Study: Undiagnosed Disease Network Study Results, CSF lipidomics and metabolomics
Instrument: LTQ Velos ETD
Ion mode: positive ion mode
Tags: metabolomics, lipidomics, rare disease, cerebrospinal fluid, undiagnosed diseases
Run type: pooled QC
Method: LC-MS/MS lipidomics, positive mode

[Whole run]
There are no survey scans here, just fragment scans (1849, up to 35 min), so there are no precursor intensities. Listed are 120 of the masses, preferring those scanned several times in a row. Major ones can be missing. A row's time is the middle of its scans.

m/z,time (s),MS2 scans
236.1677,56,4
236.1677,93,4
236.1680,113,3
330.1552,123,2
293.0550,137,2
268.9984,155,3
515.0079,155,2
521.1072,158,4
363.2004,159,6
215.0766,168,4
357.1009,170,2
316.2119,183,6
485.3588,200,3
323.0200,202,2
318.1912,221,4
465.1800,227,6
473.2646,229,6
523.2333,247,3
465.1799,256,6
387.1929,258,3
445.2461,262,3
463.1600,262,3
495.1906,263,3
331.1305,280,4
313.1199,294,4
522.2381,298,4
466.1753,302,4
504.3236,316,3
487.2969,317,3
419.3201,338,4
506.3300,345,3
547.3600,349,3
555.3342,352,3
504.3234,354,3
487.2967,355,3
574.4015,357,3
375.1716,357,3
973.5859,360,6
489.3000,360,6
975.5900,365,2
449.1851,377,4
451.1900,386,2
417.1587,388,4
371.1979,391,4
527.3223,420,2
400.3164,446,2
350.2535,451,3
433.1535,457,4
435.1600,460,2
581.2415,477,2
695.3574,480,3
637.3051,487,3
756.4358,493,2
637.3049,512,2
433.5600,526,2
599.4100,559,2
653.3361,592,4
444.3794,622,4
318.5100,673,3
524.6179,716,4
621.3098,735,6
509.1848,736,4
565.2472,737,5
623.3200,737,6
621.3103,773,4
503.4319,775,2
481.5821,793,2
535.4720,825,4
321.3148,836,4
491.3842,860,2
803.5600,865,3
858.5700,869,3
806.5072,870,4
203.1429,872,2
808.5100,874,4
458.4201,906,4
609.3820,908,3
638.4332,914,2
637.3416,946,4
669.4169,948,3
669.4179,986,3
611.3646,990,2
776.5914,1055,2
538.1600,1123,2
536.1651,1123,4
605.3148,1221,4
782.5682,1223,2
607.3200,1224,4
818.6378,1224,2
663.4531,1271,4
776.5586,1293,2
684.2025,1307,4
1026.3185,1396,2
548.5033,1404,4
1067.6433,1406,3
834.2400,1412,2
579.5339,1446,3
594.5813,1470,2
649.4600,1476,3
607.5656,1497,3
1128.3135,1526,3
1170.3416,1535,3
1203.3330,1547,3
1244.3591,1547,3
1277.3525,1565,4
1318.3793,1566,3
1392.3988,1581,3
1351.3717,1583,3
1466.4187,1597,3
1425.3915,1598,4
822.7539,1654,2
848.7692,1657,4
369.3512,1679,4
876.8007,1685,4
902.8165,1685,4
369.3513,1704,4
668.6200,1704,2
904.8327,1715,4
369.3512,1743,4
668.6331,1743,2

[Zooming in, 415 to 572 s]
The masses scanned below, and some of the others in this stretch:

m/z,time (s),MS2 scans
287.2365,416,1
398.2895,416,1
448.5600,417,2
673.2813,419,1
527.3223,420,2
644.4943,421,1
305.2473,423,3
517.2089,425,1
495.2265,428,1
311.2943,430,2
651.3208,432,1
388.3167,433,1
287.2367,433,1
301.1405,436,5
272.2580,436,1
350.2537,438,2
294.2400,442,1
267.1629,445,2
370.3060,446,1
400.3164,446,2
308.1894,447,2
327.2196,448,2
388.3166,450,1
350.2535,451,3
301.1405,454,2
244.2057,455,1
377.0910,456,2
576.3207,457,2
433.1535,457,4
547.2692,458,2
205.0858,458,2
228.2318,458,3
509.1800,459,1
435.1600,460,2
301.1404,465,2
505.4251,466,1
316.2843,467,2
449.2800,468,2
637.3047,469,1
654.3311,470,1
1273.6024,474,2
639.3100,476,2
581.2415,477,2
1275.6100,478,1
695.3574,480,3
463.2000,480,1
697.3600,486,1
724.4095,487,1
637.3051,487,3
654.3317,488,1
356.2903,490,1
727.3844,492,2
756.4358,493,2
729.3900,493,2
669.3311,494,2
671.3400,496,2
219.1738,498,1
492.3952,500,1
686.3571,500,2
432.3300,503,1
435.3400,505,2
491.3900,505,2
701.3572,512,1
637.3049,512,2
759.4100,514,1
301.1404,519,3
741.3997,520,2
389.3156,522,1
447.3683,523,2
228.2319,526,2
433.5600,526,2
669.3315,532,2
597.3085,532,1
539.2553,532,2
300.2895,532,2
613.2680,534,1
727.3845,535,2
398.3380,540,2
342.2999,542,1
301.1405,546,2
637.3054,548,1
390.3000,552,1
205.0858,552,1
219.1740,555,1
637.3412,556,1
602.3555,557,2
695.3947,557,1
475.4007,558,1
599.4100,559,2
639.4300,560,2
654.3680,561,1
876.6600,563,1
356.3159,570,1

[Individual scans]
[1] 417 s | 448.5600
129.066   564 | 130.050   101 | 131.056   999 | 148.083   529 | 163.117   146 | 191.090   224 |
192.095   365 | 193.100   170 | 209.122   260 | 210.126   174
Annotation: Fragments with one fitting formula: 130.050 C5H8NO3+, 129.066 C5H9N2O2+.

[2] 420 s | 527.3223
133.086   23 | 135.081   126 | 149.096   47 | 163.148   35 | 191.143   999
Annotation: Fragments with one fitting formula: 135.081 C9H11O+. Formula candidates: C29H43N4O5+ 0.24; C28H47O9+ 0.18.

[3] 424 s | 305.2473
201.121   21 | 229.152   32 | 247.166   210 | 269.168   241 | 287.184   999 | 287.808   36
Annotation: Ion formula C20H33O2+; adduct and structure open. This scan alone may not settle the call. Much of the strong signal is not assigned to this ion.

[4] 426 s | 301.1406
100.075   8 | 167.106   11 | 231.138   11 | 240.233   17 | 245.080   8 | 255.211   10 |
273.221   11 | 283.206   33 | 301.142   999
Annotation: Ion formula C16H22NaO4+; adduct and structure open. Another ion of the same compound would help confirm this.

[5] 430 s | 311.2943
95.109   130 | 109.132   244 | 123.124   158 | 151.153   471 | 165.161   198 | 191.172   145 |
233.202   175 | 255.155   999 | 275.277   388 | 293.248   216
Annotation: Ion formula C20H39O2+; adduct and structure open. This scan alone may not settle the call. Much of the strong signal is not assigned to this ion.

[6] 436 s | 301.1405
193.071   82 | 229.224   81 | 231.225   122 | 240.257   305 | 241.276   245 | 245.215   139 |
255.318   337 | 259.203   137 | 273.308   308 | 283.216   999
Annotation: Ion formula C16H22NaO4+; adduct and structure open. Another ion of the same compound would help confirm this.

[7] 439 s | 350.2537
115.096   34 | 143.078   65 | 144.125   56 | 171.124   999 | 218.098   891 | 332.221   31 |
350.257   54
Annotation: Fragments with one fitting formula: 171.124 C7H15N4O+, 144.125 C5H14N5+.

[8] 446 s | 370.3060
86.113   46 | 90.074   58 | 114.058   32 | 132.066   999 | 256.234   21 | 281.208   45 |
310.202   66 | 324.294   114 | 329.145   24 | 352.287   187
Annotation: C20H40N3O3+; most likely C20H39N3O3 as [M+H]+. No structure assigned. Estimated probability 0.92. Likely class: Carboxylic acids and derivatives. This scan alone may not settle the call.
Annotated peaks: 132.066 C5H10NO3+

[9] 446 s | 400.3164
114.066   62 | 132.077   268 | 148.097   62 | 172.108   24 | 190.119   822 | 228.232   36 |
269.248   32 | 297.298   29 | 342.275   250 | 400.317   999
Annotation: Formula candidates: C21H42N3O4+ 0.84. Top candidate: [M+H]+ of C21H41N3O4. Under C21H42N3O4+: fragment formulas: 342.275 C18H36N3O3+, 228.232 C14H30NO+, 190.119 C7H16N3O3+, 148.097 C6H14NO3+, 132.077 C4H10N3O2+, 114.066 C4H8N3O+.

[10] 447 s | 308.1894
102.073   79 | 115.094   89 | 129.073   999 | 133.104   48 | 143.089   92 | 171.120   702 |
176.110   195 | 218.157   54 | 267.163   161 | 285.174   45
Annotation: Formula candidates: C14H30NO4S+ 0.28.

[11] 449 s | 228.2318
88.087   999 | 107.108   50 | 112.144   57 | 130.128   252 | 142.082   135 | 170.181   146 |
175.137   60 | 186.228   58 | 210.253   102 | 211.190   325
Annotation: Ion formula probably C14H30NO+. This scan alone may not settle the call.

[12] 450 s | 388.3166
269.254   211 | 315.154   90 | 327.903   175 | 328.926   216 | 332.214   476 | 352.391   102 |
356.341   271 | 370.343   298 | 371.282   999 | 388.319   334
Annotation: Ion formula probably C20H42N3O4+. Another ion of the same compound would help confirm this. Much of the strong signal is not assigned to this ion.

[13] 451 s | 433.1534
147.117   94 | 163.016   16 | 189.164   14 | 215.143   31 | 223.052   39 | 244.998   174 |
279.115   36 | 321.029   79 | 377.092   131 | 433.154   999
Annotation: Losses from the precursor: C4H8 to 377.092. Fragments with one fitting formula: 147.117 C11H15+. Formula candidates: C19H31O7P2+ 0.41; C24H27NaO4P+ 0.12.

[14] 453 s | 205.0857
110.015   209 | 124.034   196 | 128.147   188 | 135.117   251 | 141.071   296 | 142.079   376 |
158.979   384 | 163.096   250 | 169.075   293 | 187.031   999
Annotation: Ion formula probably C12H13O3+. This scan alone may not settle the call.

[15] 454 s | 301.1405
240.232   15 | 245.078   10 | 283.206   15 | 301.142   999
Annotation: Ion formula C16H22NaO4+; adduct and structure open. Another ion of the same compound would help confirm this.

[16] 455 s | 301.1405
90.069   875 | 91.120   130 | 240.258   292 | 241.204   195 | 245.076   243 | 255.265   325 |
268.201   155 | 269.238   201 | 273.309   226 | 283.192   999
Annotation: Ion formula probably C16H22NaO4+. This scan alone may not settle the call.

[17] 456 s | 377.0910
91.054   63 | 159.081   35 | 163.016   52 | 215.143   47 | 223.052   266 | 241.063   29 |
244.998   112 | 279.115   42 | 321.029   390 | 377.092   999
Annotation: Losses from the precursor: C4H8 to 321.029, H3PO4 to 279.115. Fragments with one fitting formula: 91.054 C7H7+. Commonly read as 91.054 (benzyl or tropylium), though other structures fit.

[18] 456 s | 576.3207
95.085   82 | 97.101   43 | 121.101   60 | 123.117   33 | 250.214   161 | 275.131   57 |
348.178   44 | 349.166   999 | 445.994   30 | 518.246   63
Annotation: Fragments with one fitting formula: 121.101 C9H13+, 95.085 C7H11+.

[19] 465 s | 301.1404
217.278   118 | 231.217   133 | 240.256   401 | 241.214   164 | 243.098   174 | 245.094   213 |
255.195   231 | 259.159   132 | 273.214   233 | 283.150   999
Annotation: Ion formula probably C16H22NaO4+. This scan alone may not settle the call.

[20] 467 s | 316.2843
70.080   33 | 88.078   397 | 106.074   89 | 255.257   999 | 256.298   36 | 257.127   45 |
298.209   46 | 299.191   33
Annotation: Ion formula probably C18H38NO3+. Estimated probability 0.84.

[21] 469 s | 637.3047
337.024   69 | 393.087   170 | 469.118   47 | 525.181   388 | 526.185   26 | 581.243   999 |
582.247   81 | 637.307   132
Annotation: Ion formula probably C33H51O8P2+. Another ion of the same compound would help confirm this. Estimated probability 0.67.
Annotated peaks: 637.307 C33H51O8P2+ precursor; 581.243 C29H43O8P2+ (C4H8 lost); 525.181 C25H35O8P2+ (C8H16 lost); 469.118 C21H27O8P2+ (C12H24 lost); 393.087 C15H23O8P2+; 337.024 C11H15O8P2+

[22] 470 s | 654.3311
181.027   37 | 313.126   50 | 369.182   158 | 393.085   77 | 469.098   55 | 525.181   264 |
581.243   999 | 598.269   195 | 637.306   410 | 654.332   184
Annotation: Ion formula probably C33H54NO8P2+. Estimated probability 0.58.
Structure candidates for C33H50O8P2 [M+NH4]+, most likely first: CC(C)(C)c1ccc(OP2(=O)OCC3(CO2)COP(=O)(Oc2ccc(C(C)(C)C)cc2C(C)(C)C)OC3)c(C(C)(C)C)c1 (33%); not listed (67%)
Annotated peaks: 654.332 C33H54NO8P2+ precursor; 637.306 C33H51O8P2+ (NH3 lost); 598.269 C29H46NO8P2+ (C4H8 lost); 581.243 C29H43O8P2+ (C4H11N lost); 525.181 C25H35O8P2+ (C8H19N lost)

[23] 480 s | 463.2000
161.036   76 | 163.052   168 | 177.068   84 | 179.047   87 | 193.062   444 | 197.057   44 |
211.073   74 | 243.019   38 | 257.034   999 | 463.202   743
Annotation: Formula candidates: C21H37O7P2+ 0.21.

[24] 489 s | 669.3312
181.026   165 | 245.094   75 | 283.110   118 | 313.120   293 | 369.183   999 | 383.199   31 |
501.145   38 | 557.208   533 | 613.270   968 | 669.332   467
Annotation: Losses from the precursor: C4H8 to 613.270. Formula candidates: C34H55O9P2+ 0.38.

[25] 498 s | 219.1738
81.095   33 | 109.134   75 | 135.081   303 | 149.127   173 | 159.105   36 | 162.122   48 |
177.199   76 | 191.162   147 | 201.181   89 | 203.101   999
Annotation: Ion formula probably C15H23O+. This scan alone may not settle the call. Much of the strong signal is not assigned to this ion.

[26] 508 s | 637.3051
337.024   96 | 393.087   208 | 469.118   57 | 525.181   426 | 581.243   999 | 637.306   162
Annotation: Losses from the precursor: C4H8 to 581.243. Formula candidates: C33H51O8P2+ 0.43.

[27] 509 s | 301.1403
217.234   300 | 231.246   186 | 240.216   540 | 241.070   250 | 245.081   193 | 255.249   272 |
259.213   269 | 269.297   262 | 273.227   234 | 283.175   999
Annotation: Ion formula C16H22NaO4+; adduct and structure open. Another ion of the same compound would help confirm this.

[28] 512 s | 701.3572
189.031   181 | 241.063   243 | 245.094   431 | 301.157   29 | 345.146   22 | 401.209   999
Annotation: Ion formula probably C35H59O10P2+. Estimated probability 0.75.
Annotated peaks: 401.209 C20H34O6P+; 245.094 C11H18O4P+; 241.063 C11H14O4P+; 189.031 C7H10O4P+

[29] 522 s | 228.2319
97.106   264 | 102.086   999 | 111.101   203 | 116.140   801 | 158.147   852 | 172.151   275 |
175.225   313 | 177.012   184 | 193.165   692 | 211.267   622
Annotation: Ion formula C14H30NO+; adduct and structure open. This scan alone may not settle the call.

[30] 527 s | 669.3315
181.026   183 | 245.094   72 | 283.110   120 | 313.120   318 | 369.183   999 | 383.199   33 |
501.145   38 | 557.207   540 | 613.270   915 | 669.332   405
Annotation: Losses from the precursor: C4H8 to 613.270. Formula candidates: C34H55O9P2+ 0.19.

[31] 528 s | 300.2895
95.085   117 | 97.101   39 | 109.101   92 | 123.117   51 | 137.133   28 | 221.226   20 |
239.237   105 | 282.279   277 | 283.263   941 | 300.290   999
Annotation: Likely Palmitoylethanolamide, CCCCCCCCCCCCCCCC(=O)NCCO or a close isomer (C18H37NO2, [M+H]+). Estimated probability 0.74. Likely class: Organonitrogen compounds.
Annotated peaks: 300.290 C18H38NO2+ precursor; 283.263 C18H35O2+ (NH3 lost); 282.279 C18H36NO+ (H2O lost); 239.237 C16H31O+ (C2H7NO lost); 123.117 C9H15+; 109.101 C8H13+; 97.101 C7H13+; 95.085 C7H11+

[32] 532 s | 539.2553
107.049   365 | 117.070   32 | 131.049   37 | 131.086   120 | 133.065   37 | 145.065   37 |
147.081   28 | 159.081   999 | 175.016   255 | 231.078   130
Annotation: Formula candidates: C31H40O6P+ 0.57. Top candidate: [M+H]+ of C31H39O6P. Under C31H40O6P+: fragment formulas: 231.078 C10H16O4P+, 175.016 C6H8O4P+, 159.081 C11H11O+, 131.086 C10H11+, 107.049 C7H7O+.

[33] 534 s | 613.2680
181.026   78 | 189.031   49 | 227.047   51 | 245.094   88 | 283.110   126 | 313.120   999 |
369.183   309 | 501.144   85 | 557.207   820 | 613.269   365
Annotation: Losses from the precursor: C4H8 to 557.207. Formula candidates: C30H47O9P2+ 0.29.

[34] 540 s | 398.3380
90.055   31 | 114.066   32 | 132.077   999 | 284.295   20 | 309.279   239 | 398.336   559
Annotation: Formula candidates: C22H44N3O3+ 0.25.

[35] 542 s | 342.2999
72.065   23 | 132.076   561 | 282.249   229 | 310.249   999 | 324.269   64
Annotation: Ion formula probably C20H40NO3+. This scan alone may not settle the call.

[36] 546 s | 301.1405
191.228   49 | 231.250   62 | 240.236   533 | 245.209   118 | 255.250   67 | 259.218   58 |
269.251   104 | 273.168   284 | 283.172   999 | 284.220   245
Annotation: Ion formula C16H22NaO4+; adduct and structure open. Another ion of the same compound would help confirm this.

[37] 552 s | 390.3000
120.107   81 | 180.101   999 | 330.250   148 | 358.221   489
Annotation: Ion formula probably C24H40NO3+. This scan alone may not settle the call. Estimated probability 0.86.
Annotated peaks: 180.101 C10H14NO2+

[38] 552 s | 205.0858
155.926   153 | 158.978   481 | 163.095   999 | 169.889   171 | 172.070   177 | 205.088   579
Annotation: Ion formula probably C12H13O3+.

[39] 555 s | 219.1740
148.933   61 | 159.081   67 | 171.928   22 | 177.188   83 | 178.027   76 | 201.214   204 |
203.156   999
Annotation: Ion formula probably C15H23O+. This scan alone may not settle the call. Much of the strong signal is not assigned to this ion.

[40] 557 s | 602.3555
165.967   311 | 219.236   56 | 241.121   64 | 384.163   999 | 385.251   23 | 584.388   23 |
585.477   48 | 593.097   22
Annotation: Ion formula C34H49N3NaO5+; adduct and structure open. This scan alone may not settle the call.

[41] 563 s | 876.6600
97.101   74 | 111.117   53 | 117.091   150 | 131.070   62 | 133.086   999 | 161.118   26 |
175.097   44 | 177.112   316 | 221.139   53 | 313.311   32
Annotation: C44H94NO15+; most likely C44H90O15 as [M+NH4]+. No structure assigned. Estimated probability 0.84. Likely class: Organooxygen compounds.
Structure candidates for C44H90O15 [M+NH4]+, most likely first: CCCCCCCCCCCCCCCCOCCOCCOCCOCCOCCOCCOCCOCCOCCOCCOCCOCCOCCOCCO (48%); not listed (52%)
Annotated peaks: 221.139 C10H21O5+; 177.112 C8H17O4+; 175.097 C8H15O4+; 133.086 C6H13O3+; 131.070 C6H11O3+; 117.091 C6H13O2+; 111.117 C8H15+; 97.101 C7H13+

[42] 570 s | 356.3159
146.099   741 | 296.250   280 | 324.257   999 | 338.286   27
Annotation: Ion formula probably C21H42NO3+. This scan alone may not settle the call. Much of the strong signal is not assigned to this ion.

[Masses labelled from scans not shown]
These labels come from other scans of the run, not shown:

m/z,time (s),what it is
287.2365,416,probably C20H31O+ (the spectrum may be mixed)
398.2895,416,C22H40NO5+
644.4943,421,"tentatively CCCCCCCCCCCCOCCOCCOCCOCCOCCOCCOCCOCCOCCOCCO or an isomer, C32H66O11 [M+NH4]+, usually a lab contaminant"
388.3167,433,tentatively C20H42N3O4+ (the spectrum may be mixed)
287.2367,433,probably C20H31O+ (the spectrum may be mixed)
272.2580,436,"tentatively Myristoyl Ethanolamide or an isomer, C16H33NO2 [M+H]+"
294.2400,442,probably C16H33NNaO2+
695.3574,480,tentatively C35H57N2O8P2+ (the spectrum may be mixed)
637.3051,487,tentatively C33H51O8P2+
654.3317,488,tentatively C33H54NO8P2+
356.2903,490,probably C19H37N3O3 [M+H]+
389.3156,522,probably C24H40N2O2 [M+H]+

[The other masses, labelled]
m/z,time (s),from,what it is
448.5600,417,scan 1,no label
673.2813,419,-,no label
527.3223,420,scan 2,no label
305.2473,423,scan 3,probably C20H33O2+ (the spectrum may be mixed)
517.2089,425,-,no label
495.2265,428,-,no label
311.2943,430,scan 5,probably C20H39O2+ (the spectrum may be mixed)
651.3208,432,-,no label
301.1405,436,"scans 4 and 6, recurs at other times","probably C16H22NaO4+ (perhaps background, or a peak's tail)"
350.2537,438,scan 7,no label
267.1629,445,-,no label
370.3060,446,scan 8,probably C20H39N3O3 [M+H]+
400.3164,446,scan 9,no label
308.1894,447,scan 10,no label
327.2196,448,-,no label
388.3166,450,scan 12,tentatively C20H42N3O4+ (the spectrum may be mixed)
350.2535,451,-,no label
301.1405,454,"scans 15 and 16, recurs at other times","probably C16H22NaO4+ (perhaps background, or a peak's tail)"
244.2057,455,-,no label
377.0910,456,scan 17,no label
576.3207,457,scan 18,no label
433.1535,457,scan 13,no label
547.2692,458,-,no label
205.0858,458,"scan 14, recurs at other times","tentatively C12H13O3+ (perhaps background, or a peak's tail)"
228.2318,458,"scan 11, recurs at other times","tentatively C14H30NO+ (perhaps background, or a peak's tail)"
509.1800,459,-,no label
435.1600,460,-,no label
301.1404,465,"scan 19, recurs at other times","tentatively C16H22NaO4+ (perhaps background, or a peak's tail)"
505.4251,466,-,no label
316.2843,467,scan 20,tentatively C18H38NO3+
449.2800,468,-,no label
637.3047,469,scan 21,tentatively C33H51O8P2+
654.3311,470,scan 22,tentatively C33H54NO8P2+
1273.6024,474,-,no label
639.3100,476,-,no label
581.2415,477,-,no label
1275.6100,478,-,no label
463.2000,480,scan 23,no label
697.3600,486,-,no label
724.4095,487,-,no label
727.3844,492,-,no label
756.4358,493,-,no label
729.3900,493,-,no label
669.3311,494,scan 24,no label
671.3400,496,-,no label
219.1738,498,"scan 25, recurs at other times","tentatively C15H23O+ (the spectrum may be mixed) (perhaps background, or a peak's tail)"
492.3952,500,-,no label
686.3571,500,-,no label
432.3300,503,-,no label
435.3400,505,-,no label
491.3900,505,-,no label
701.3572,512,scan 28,tentatively C35H59O10P2+
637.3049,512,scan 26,no label
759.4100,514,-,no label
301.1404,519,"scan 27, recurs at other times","probably C16H22NaO4+ (perhaps background, or a peak's tail)"
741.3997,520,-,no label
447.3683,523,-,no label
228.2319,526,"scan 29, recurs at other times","probably C14H30NO+ (perhaps background, or a peak's tail)"
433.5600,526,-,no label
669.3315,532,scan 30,no label
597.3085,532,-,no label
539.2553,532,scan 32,no label
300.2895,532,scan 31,"likely Palmitoylethanolamide or an isomer, C18H37NO2 [M+H]+"
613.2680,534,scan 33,no label
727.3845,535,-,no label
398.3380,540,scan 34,no label
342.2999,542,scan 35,tentatively C20H40NO3+
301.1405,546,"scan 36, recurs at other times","probably C16H22NaO4+ (perhaps background, or a peak's tail)"
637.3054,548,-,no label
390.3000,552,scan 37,tentatively C24H40NO3+
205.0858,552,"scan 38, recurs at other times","tentatively C12H13O3+ (perhaps background, or a peak's tail)"
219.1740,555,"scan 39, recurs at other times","tentatively C15H23O+ (the spectrum may be mixed) (perhaps background, or a peak's tail)"
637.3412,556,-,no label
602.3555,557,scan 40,probably C34H49N3NaO5+
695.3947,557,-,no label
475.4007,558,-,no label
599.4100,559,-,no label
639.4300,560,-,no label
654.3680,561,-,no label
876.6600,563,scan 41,probably C44H90O15 [M+NH4]+
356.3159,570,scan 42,tentatively C21H42NO3+ (the spectrum may be mixed)